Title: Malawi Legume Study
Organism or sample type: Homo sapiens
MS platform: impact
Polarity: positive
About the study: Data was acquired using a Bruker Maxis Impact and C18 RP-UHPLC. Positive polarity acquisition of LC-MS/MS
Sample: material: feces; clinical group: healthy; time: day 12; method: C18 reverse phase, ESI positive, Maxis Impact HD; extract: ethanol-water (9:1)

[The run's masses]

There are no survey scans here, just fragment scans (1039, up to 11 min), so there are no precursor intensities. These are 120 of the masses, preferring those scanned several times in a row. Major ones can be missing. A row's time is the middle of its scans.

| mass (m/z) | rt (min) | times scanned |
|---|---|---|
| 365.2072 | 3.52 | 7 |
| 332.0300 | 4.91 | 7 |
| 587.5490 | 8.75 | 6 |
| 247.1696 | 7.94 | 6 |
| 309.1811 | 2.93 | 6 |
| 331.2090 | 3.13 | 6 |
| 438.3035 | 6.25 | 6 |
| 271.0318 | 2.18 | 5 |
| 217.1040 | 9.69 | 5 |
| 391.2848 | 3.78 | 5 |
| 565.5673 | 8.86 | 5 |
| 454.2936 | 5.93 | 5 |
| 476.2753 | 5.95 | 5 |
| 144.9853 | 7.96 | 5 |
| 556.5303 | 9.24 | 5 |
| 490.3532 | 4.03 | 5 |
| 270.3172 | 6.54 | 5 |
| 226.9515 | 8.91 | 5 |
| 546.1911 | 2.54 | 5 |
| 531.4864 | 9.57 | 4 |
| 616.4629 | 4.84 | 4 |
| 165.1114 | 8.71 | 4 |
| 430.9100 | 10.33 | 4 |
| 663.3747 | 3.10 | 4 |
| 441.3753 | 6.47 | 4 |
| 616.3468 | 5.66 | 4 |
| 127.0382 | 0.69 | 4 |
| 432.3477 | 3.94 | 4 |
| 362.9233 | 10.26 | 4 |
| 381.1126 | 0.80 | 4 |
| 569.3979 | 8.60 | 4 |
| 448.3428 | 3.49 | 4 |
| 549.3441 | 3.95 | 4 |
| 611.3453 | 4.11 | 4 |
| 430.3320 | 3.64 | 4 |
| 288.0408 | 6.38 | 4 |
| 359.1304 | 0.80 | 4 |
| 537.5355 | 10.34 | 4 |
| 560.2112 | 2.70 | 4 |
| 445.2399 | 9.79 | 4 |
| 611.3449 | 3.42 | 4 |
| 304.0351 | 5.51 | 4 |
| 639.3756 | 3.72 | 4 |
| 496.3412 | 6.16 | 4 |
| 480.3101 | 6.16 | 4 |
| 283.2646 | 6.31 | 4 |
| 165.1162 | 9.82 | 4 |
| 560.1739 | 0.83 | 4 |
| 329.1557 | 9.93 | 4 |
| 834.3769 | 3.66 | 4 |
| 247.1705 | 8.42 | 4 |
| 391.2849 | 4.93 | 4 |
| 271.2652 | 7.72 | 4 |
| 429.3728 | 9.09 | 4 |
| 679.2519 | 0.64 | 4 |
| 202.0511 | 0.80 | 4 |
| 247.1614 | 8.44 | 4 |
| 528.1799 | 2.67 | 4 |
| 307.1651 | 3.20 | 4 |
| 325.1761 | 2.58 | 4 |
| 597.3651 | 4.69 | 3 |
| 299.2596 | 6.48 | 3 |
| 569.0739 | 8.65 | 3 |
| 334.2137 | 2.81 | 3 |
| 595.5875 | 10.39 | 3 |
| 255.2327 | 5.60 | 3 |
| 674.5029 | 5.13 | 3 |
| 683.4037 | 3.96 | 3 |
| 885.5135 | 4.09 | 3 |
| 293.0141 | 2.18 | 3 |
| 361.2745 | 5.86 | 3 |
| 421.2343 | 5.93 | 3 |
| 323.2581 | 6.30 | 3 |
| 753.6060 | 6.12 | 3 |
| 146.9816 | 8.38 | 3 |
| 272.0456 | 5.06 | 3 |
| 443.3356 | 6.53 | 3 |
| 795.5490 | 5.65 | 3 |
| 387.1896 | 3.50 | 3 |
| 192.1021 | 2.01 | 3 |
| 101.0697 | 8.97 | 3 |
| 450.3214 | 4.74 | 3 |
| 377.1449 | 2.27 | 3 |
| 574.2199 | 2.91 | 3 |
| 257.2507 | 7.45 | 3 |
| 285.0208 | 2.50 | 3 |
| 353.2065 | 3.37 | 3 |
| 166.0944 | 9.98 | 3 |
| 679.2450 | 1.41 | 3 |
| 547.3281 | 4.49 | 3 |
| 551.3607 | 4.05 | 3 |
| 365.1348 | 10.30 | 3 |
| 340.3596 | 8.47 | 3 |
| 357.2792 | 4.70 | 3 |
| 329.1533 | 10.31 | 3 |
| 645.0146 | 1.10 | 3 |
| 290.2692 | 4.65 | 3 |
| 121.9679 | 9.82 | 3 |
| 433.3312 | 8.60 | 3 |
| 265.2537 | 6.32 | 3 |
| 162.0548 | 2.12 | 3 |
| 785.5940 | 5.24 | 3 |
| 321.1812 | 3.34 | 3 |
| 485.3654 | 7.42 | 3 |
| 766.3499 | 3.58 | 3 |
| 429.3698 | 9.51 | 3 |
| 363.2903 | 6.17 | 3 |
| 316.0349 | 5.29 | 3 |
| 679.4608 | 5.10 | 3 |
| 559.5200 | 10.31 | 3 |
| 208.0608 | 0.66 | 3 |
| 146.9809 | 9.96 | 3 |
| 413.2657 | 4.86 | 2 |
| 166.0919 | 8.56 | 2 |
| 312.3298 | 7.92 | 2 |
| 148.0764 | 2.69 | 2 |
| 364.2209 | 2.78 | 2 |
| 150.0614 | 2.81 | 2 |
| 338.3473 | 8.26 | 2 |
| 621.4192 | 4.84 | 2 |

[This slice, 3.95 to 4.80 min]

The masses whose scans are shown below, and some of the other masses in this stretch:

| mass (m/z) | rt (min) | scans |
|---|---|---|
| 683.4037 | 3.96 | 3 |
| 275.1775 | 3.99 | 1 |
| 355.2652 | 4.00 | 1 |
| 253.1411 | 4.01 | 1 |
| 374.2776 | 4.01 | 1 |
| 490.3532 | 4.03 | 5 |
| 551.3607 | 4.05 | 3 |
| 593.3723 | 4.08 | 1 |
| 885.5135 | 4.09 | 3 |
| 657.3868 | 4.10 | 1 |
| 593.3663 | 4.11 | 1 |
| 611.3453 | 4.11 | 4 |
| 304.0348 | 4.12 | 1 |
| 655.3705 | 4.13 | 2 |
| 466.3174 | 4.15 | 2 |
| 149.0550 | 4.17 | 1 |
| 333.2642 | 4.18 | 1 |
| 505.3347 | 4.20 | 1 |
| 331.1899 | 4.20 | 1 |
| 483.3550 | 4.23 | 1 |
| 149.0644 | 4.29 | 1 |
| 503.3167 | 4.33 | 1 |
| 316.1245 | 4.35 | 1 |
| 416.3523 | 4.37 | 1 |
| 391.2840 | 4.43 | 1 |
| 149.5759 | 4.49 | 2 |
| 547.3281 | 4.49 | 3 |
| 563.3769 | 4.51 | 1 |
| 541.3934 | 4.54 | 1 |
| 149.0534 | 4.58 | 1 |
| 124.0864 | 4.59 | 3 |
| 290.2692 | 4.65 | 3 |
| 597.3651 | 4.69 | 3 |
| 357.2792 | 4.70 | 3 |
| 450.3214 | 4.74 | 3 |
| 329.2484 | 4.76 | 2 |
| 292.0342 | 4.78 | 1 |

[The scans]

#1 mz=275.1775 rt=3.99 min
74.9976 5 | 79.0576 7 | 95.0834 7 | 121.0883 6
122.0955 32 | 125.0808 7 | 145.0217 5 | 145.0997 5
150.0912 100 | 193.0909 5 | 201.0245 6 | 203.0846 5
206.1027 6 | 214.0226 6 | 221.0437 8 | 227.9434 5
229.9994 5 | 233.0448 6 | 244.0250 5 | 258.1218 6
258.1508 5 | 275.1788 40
Tentative formulas, best first: C13H27N2O2S+, score 0.28; C16H23N2O2+, score 0.25.

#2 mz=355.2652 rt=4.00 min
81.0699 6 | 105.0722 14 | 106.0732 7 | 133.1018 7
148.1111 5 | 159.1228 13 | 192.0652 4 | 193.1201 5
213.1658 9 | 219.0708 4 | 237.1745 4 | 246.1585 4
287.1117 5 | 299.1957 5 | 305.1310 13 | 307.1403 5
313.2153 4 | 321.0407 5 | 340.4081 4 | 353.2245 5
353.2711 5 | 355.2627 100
Composition C24H35O2+; not identified further. This scan alone may not settle the call.

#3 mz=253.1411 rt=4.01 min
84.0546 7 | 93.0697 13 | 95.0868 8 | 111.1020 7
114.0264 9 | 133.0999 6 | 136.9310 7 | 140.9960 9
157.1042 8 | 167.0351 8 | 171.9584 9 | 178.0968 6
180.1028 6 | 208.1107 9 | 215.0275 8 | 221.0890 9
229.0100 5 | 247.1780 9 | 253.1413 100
Ion formula probably C12H22NaO4+. Another ion of the same compound would help confirm this.

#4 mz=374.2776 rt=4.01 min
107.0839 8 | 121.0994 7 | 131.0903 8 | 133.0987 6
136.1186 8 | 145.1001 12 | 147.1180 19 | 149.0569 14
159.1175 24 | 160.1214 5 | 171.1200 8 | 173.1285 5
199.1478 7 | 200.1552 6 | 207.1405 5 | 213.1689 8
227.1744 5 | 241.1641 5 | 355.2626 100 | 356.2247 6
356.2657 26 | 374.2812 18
Tentative formulas, best first: C22H36N3O2+, score 0.17. By mass alone: 159.1175 C12H15+, 147.1180 C11H15+.

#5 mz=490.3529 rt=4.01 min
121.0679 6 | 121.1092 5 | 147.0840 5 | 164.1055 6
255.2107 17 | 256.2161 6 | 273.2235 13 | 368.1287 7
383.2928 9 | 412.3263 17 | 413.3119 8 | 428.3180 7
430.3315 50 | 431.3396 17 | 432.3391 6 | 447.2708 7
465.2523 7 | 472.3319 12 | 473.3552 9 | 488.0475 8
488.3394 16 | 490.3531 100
Likely formula C29H47NO5 ([M+H]+, ion C29H48NO5+). This scan alone may not settle the call. (p = 0.78).
Possible structures for C29H47NO5 [M+H]+ (probability):
CC(=O)OC1CC(CO)CNC12OC1CC3C4CCC5CC(O)CCC5(C)C4CCC3(C)C1C2C (in silico): 0.11
CC(=O)OC1CCC2(C)C(CCC3C2CCC2(C)C3CC3OC4(NCC(CO)CC4O)C(C)C32)C1 (in silico): 0.04
none of these: 0.85
Annotated peaks:
255.2107 C19H27+
273.2235 C19H29O+
383.2928 C26H39O2+
428.3180 C27H42NO3+ loss of C2H6O2
430.3315 C27H44NO3+ loss of C2H4O2
490.3531 C29H48NO5+ (precursor)

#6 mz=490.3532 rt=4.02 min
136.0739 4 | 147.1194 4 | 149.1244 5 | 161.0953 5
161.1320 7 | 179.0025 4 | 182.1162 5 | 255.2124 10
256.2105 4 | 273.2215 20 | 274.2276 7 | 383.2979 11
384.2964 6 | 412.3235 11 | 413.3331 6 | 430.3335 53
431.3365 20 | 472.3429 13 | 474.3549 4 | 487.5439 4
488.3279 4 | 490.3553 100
Likely formula C29H47NO5 ([M+H]+, ion C29H48NO5+). (p = 0.89). Likely class: Steroids and steroid derivatives.
Possible structures for C29H47NO5 [M+H]+ (probability):
CC(=O)OC1CC(CO)CNC12OC1CC3C4CCC5CC(O)CCC5(C)C4CCC3(C)C1C2C (in silico): 0.15
CC(=O)OC1CCC2(C)C(CCC3C2CCC2(C)C3CC3OC4(NCC(CO)CC4O)C(C)C32)C1 (in silico): 0.03
none of these: 0.82
Annotated peaks:
161.0953 C11H13O+
161.1320 C12H17+
182.1162 C10H16NO2+
255.2124 C19H27+
273.2215 C19H29O+
412.3235 C27H42NO2+ loss of C2H6O3
430.3335 C27H44NO3+ loss of C2H4O2
472.3429 C29H46NO4+ loss of H2O
490.3553 C29H48NO5+ (precursor)

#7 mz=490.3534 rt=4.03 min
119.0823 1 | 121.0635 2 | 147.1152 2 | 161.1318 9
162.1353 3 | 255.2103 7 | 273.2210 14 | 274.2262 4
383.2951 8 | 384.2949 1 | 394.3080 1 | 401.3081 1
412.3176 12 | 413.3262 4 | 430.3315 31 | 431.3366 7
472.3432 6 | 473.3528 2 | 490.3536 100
Likely formula C29H47NO5 ([M+H]+, ion C29H48NO5+). (p = 0.93). Likely class: Steroids and steroid derivatives.
Possible structures for C29H47NO5 [M+H]+ (probability):
CC(=O)OC1CC(CO)CNC12OC1CC3C4CCC5CC(O)CCC5(C)C4CCC3(C)C1C2C (in silico): 0.15
CC(=O)OC1CCC2(C)C(CCC3C2CCC2(C)C3CC3OC4(NCC(CO)CC4O)C(C)C32)C1 (in silico): 0.03
none of these: 0.82
Annotated peaks:
161.1318 C12H17+
255.2103 C19H27+
273.2210 C19H29O+
383.2951 C26H39O2+
413.3262 C24H45O5+ loss of C5H3N
430.3315 C27H44NO3+ loss of C2H4O2
472.3432 C29H46NO4+ loss of H2O
490.3536 C29H48NO5+ (precursor)

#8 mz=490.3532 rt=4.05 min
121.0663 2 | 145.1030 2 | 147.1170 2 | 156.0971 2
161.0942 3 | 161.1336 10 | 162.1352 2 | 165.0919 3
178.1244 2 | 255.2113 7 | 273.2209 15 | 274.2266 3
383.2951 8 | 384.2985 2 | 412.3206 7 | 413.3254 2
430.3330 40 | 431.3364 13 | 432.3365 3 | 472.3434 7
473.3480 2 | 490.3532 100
Likely formula C29H47NO5 ([M+H]+, ion C29H48NO5+). (p = 0.94). Likely class: Steroids and steroid derivatives.
Possible structures for C29H47NO5 [M+H]+ (probability):
CC(=O)OC1CC(CO)CNC12OC1CC3C4CCC5CC(O)CCC5(C)C4CCC3(C)C1C2C (in silico): 0.15
CC(=O)OC1CCC2(C)C(CCC3C2CCC2(C)C3CC3OC4(NCC(CO)CC4O)C(C)C32)C1 (in silico): 0.03
none of these: 0.82
Annotated peaks:
147.1170 C11H15+
161.1336 C12H17+
165.0919 C10H13O2+
255.2113 C19H27+
273.2209 C19H29O+
383.2951 C26H39O2+
412.3206 C27H42NO2+ loss of C2H6O3
430.3330 C27H44NO3+ loss of C2H4O2
472.3434 C29H46NO4+ loss of H2O
490.3532 C29H48NO5+ (precursor)

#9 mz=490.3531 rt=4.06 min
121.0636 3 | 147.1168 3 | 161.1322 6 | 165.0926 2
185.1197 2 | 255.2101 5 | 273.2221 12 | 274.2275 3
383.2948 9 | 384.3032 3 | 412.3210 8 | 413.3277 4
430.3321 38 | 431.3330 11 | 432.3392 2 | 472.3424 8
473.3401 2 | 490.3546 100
Likely formula C29H47NO5 ([M+H]+, ion C29H48NO5+). (p = 0.93).
Possible structures for C29H47NO5 [M+H]+ (probability):
CC(=O)OC1CC(CO)CNC12OC1CC3C4CCC5CC(O)CCC5(C)C4CCC3(C)C1C2C (in silico): 0.15
CC(=O)OC1CCC2(C)C(CCC3C2CCC2(C)C3CC3OC4(NCC(CO)CC4O)C(C)C32)C1 (in silico): 0.03
none of these: 0.82
Annotated peaks:
121.0636 C8H9O+
147.1168 C11H15+
161.1322 C12H17+
255.2101 C19H27+
273.2221 C19H29O+
383.2948 C26H39O2+
412.3210 C27H42NO2+ loss of C2H6O3
413.3277 C24H45O5+ loss of C5H3N
430.3321 C27H44NO3+ loss of C2H4O2
472.3424 C29H46NO4+ loss of H2O
490.3546 C29H48NO5+ (precursor)

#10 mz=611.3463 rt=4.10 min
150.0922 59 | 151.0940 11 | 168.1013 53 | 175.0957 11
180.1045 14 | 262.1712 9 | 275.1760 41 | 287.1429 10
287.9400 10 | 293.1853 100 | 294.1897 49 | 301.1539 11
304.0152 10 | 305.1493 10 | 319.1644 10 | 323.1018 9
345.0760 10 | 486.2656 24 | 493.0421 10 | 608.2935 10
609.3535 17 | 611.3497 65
Likely formula C33H46N4O7 ([M+H]+, ion C33H47N4O7+). (p = 0.79). Likely class: Tetrapyrroles and derivatives. This scan alone may not settle the call.
Annotated peaks:
150.0922 C9H12NO+
168.1013 C9H14NO2+
175.0957 C8H15O4+
275.1760 C16H23N2O2+
287.1429 C21H19O+
293.1853 C16H25N2O3+
301.1539 C17H21N2O3+
305.1493 C16H21N2O4+
319.1644 C17H23N2O4+
323.1018 C18H15N2O4+
486.2656 C31H36NO4+
611.3497 C33H47N4O7+ (precursor)

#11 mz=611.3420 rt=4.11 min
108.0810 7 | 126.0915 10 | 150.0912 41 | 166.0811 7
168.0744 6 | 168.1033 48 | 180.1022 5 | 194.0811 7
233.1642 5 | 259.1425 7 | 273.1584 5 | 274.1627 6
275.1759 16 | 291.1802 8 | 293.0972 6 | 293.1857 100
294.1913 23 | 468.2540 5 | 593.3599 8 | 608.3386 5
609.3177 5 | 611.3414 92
Likely formula C33H46N4O7 ([M+H]+, ion C33H47N4O7+). This scan alone may not settle the call. (p = 0.79).
Annotated peaks:
108.0810 C7H10N+
126.0915 C7H12NO+
150.0912 C9H12NO+
166.0811 C4H12N3O4+
168.1033 C9H14NO2+
180.1022 C10H14NO2+
194.0811 C10H12NO3+
233.1642 C14H21N2O+
259.1425 C15H19N2O2+
273.1584 C16H21N2O2+
275.1759 C16H23N2O2+
293.0972 C22H13O+
293.1857 C16H25N2O3+
468.2540 C31H34NO3+
611.3414 C33H47N4O7+ (precursor)

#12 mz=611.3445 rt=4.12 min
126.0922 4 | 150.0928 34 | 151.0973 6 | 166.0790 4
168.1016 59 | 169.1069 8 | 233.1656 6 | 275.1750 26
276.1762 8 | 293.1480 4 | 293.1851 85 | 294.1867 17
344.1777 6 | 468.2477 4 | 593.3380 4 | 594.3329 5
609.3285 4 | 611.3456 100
Likely formula C33H46N4O7 ([M+H]+, ion C33H47N4O7+). (p = 0.81).
Annotated peaks:
126.0922 C7H12NO+
168.1016 C9H14NO2+
233.1656 C14H21N2O+
275.1750 C16H23N2O2+
293.1851 C16H25N2O3+
344.1777 C22H22N3O+
468.2477 C26H34N3O5+
593.3380 C33H45N4O6+ loss of H2O
611.3456 C33H47N4O7+ (precursor)

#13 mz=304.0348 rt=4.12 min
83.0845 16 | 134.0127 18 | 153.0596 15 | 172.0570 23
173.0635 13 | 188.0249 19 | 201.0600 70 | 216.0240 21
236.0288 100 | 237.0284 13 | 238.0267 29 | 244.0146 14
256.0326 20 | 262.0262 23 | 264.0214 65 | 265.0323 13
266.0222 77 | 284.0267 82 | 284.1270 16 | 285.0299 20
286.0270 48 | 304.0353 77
Ion formula probably C13H10ClF3NO2+. (p = 0.59).
Possible structures for C13H9ClF3NO2 [M+H]+ (probability):
OCc1cc(Oc2ccccc2C(F)(F)F)ncc1Cl: 0.10
CCc1cc2ccc(Cl)c(C(=O)O)c2nc1C(F)(F)F: 0.05
none of these: 0.85
Annotated peaks:
188.0249 C11H7ClN+
216.0240 C9H8ClFNO2+ loss of C4H2F2
244.0146 C11H6ClF3N+ loss of C2H4O2
256.0326 C12H9ClF2NO+ loss of CHFO
262.0262 C11H8ClF3NO+ loss of C2H2O
284.0267 C13H9ClF2NO2+ loss of HF
304.0353 C13H10ClF3NO2+ (precursor)

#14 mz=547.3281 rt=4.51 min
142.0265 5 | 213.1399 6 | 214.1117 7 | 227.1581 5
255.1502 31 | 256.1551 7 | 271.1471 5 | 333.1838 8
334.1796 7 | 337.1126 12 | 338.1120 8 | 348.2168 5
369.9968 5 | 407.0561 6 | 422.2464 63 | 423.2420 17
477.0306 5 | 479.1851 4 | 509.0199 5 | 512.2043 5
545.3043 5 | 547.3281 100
Likely formula C32H42N4O4 ([M+H]+, ion C32H43N4O4+). (p = 0.74). Likely class: Tetrapyrroles and derivatives. This scan alone may not settle the call.
Annotated peaks:
213.1399 C14H17N2+
255.1502 C16H19N2O+
271.1471 C21H19+
333.1838 C23H25O2+
334.1796 C22H24NO2+
338.1120 C18H16N3O4+
348.2168 C20H30NO4+
547.3281 C32H43N4O4+ (precursor)

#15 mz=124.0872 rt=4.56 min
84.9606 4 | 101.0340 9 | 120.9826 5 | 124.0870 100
Likely formula C6H9N3 ([M+H]+, ion C6H10N3+).

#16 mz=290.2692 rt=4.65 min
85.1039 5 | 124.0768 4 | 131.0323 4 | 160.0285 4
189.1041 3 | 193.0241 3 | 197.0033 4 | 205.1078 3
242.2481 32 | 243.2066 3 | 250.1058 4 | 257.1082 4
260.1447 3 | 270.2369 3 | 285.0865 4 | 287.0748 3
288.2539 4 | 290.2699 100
Ion formula probably C16H36NO3+.

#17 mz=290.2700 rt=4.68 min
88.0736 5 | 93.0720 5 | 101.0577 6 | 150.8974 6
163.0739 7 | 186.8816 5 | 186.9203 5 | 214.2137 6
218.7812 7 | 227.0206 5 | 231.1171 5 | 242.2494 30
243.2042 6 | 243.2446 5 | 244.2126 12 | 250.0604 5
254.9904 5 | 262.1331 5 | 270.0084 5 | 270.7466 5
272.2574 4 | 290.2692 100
Ion formula probably C16H36NO3+.

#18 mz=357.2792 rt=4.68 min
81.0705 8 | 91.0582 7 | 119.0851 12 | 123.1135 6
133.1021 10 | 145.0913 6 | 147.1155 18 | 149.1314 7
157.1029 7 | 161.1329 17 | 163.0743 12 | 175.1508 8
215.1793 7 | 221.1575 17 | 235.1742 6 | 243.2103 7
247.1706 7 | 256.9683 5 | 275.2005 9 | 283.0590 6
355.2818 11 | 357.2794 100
Ion formula probably C24H37O2+.

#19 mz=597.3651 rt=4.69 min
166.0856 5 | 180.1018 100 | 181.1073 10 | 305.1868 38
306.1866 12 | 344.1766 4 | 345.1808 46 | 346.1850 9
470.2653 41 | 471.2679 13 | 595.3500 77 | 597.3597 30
[M+H]+ of C33H48N4O6, probably Stercobilinogen, CCC1C(=O)NC(Cc2[nH]c(Cc3[nH]c(CC4NC(=O)C(C)C4CC)c(C)c3CCC(=O)O)c(CCC(=O)O)c2C)C1C. (p = 0.71).
Possible structures for C33H48N4O6 [M+H]+ (probability):
Stercobilinogen, CCC1C(=O)NC(Cc2[nH]c(Cc3[nH]c(CC4NC(=O)C(C)C4CC)c(C)c3CCC(=O)O)c(CCC(=O)O)c2C)C1C: 0.71
none of these: 0.29
Annotated peaks:
166.0856 C9H12NO2+
180.1018 C10H14NO2+
305.1868 C17H25N2O3+
306.1866 C21H24NO+
345.1808 C19H25N2O4+
470.2653 C26H36N3O5+
597.3597 C33H49N4O6+ (precursor)

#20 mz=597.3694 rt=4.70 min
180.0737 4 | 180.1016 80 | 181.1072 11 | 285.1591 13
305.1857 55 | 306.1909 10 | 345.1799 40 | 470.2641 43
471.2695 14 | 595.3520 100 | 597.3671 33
Composition C33H49N4O6+; not identified further. (p = 0.92).
Annotated peaks:
180.1016 C10H14NO2+
285.1591 C17H21N2O2+
305.1857 C17H25N2O3+
470.2641 C26H36N3O5+
597.3671 C33H49N4O6+ (precursor)

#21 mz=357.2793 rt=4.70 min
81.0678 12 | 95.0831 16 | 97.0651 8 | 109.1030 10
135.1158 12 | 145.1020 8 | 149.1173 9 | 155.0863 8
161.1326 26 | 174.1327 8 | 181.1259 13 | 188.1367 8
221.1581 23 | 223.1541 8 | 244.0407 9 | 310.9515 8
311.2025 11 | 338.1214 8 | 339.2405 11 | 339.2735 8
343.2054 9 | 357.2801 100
Ion formula probably C24H37O2+.

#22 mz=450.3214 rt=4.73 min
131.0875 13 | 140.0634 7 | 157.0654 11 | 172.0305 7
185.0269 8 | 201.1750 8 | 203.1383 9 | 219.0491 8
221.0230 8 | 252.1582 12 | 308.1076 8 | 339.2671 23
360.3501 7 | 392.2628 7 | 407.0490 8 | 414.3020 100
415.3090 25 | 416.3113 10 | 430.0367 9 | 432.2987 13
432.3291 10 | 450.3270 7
Likely formula C26H43NO5 ([M+H]+, ion C26H44NO5+). (p = 0.89).
Possible structures for C26H43NO5 [M+H]+ (probability):
glycodeoxycholic acid, CC(CCC(=O)NCC(=O)O)C1CCC2C3CCC4CC(O)CCC4(C)C3CC(O)C12C: 0.26
Glycohyodeoxycholic acid, CC(CCC(=O)NCC(=O)O)C1CCC2C3CC(O)C4CC(O)CCC4(C)C3CCC12C: 0.04
none of these: 0.70
Annotated peaks:
157.0654 C11H9O+
252.1582 C14H22NO3+
339.2671 C24H35O+
414.3020 C26H40NO3+ loss of 2 H2O
450.3270 C26H44NO5+ (precursor)

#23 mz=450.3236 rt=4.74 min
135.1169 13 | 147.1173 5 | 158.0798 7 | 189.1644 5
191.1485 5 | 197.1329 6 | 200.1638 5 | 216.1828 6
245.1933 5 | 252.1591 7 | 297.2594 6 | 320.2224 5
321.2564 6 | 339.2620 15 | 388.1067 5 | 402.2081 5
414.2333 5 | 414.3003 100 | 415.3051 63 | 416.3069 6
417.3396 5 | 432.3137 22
Glycoursodeoxycholic acid, CC(CCC(=O)NCC(=O)O)C1CCC2C3C(O)CC4CC(O)CCC4(C)C3CCC12C or a close isomer (C26H43NO5, [M+H]+). (p = 0.94).
Annotated peaks:
135.1169 C10H15+
147.1173 C11H15+
189.1644 C14H21+
197.1329 C15H17+
200.1638 C11H22NO2+
252.1591 C14H22NO3+
297.2594 C22H33+
320.2224 C19H30NO3+
321.2564 C24H33+
414.3003 C26H40NO3+ loss of 2 H2O
432.3137 C26H42NO4+ loss of H2O

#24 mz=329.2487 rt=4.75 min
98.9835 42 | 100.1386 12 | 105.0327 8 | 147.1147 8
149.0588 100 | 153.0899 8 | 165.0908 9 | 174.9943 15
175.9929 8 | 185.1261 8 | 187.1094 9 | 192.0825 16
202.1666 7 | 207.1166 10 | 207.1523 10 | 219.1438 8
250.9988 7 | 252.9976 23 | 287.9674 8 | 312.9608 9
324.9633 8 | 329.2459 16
Ion formula probably C22H33O2+.

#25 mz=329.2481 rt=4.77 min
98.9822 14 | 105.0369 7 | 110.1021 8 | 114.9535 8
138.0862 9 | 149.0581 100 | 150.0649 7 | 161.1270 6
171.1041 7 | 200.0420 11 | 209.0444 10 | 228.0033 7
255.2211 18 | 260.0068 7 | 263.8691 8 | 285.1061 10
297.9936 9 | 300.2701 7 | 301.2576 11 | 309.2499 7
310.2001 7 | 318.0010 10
Ion formula probably C22H33O2+. Some main peaks are unassigned, so the spectrum may be mixed.

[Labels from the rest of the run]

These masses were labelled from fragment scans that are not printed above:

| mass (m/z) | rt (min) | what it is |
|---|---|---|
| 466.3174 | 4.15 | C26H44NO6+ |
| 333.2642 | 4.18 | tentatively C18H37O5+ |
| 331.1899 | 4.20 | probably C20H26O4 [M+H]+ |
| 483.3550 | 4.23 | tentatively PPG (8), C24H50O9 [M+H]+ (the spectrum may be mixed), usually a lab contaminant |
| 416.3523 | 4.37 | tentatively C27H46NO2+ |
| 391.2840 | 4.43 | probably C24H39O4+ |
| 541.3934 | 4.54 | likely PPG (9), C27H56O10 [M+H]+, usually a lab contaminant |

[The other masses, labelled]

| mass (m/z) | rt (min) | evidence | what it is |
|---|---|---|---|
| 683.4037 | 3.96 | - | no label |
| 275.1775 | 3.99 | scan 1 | no label |
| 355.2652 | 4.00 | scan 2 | probably C24H35O2+ |
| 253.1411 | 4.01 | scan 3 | tentatively C12H22NaO4+ |
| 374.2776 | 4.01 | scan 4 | no label |
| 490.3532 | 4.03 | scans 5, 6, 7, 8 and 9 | probably C29H47NO5 [M+H]+ |
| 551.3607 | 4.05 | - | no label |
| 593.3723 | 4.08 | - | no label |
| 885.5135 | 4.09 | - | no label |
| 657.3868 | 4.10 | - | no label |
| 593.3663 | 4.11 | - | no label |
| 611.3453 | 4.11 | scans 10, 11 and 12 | probably C33H46N4O7 [M+H]+ |
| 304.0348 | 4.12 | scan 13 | tentatively C13H10ClF3NO2+ |
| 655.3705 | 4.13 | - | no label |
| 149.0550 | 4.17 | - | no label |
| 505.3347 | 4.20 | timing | probably [M+Na]+ of the molecule that gives 483.3550 (tentatively PPG (8)), usually a lab contaminant |
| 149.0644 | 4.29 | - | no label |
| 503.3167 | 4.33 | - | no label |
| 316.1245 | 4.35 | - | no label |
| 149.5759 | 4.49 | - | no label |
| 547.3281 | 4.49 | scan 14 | probably C32H42N4O4 [M+H]+ |
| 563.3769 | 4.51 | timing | probably [M+Na]+ of the molecule that gives 541.3934 (likely PPG (9)), usually a lab contaminant |
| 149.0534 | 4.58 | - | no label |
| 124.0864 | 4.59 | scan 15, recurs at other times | probably C6H9N3 [M+H]+ (perhaps background, or a peak's tail) |
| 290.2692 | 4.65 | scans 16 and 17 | tentatively C16H36NO3+ |
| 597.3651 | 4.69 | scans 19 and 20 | likely Stercobilinogen, C33H48N4O6 [M+H]+ |
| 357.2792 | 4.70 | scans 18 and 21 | tentatively C24H37O2+ |
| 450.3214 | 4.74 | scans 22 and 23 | Glycoursodeoxycholic acid or an isomer, C26H43NO5 [M+H]+ |
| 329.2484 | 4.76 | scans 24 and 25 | tentatively C22H33O2+ |
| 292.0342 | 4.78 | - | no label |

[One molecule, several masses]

- At 4.23 min, 2 masses probably come from one molecule, tentatively PPG (8) (C24H50O9), usually a lab contaminant: 483.3550 [M+H]+ and 505.3347 [M+Na]+.
- At 4.54 min, 2 masses probably come from one molecule, likely PPG (9) (C27H56O10), usually a lab contaminant: 541.3934 [M+H]+ and 563.3769 [M+Na]+.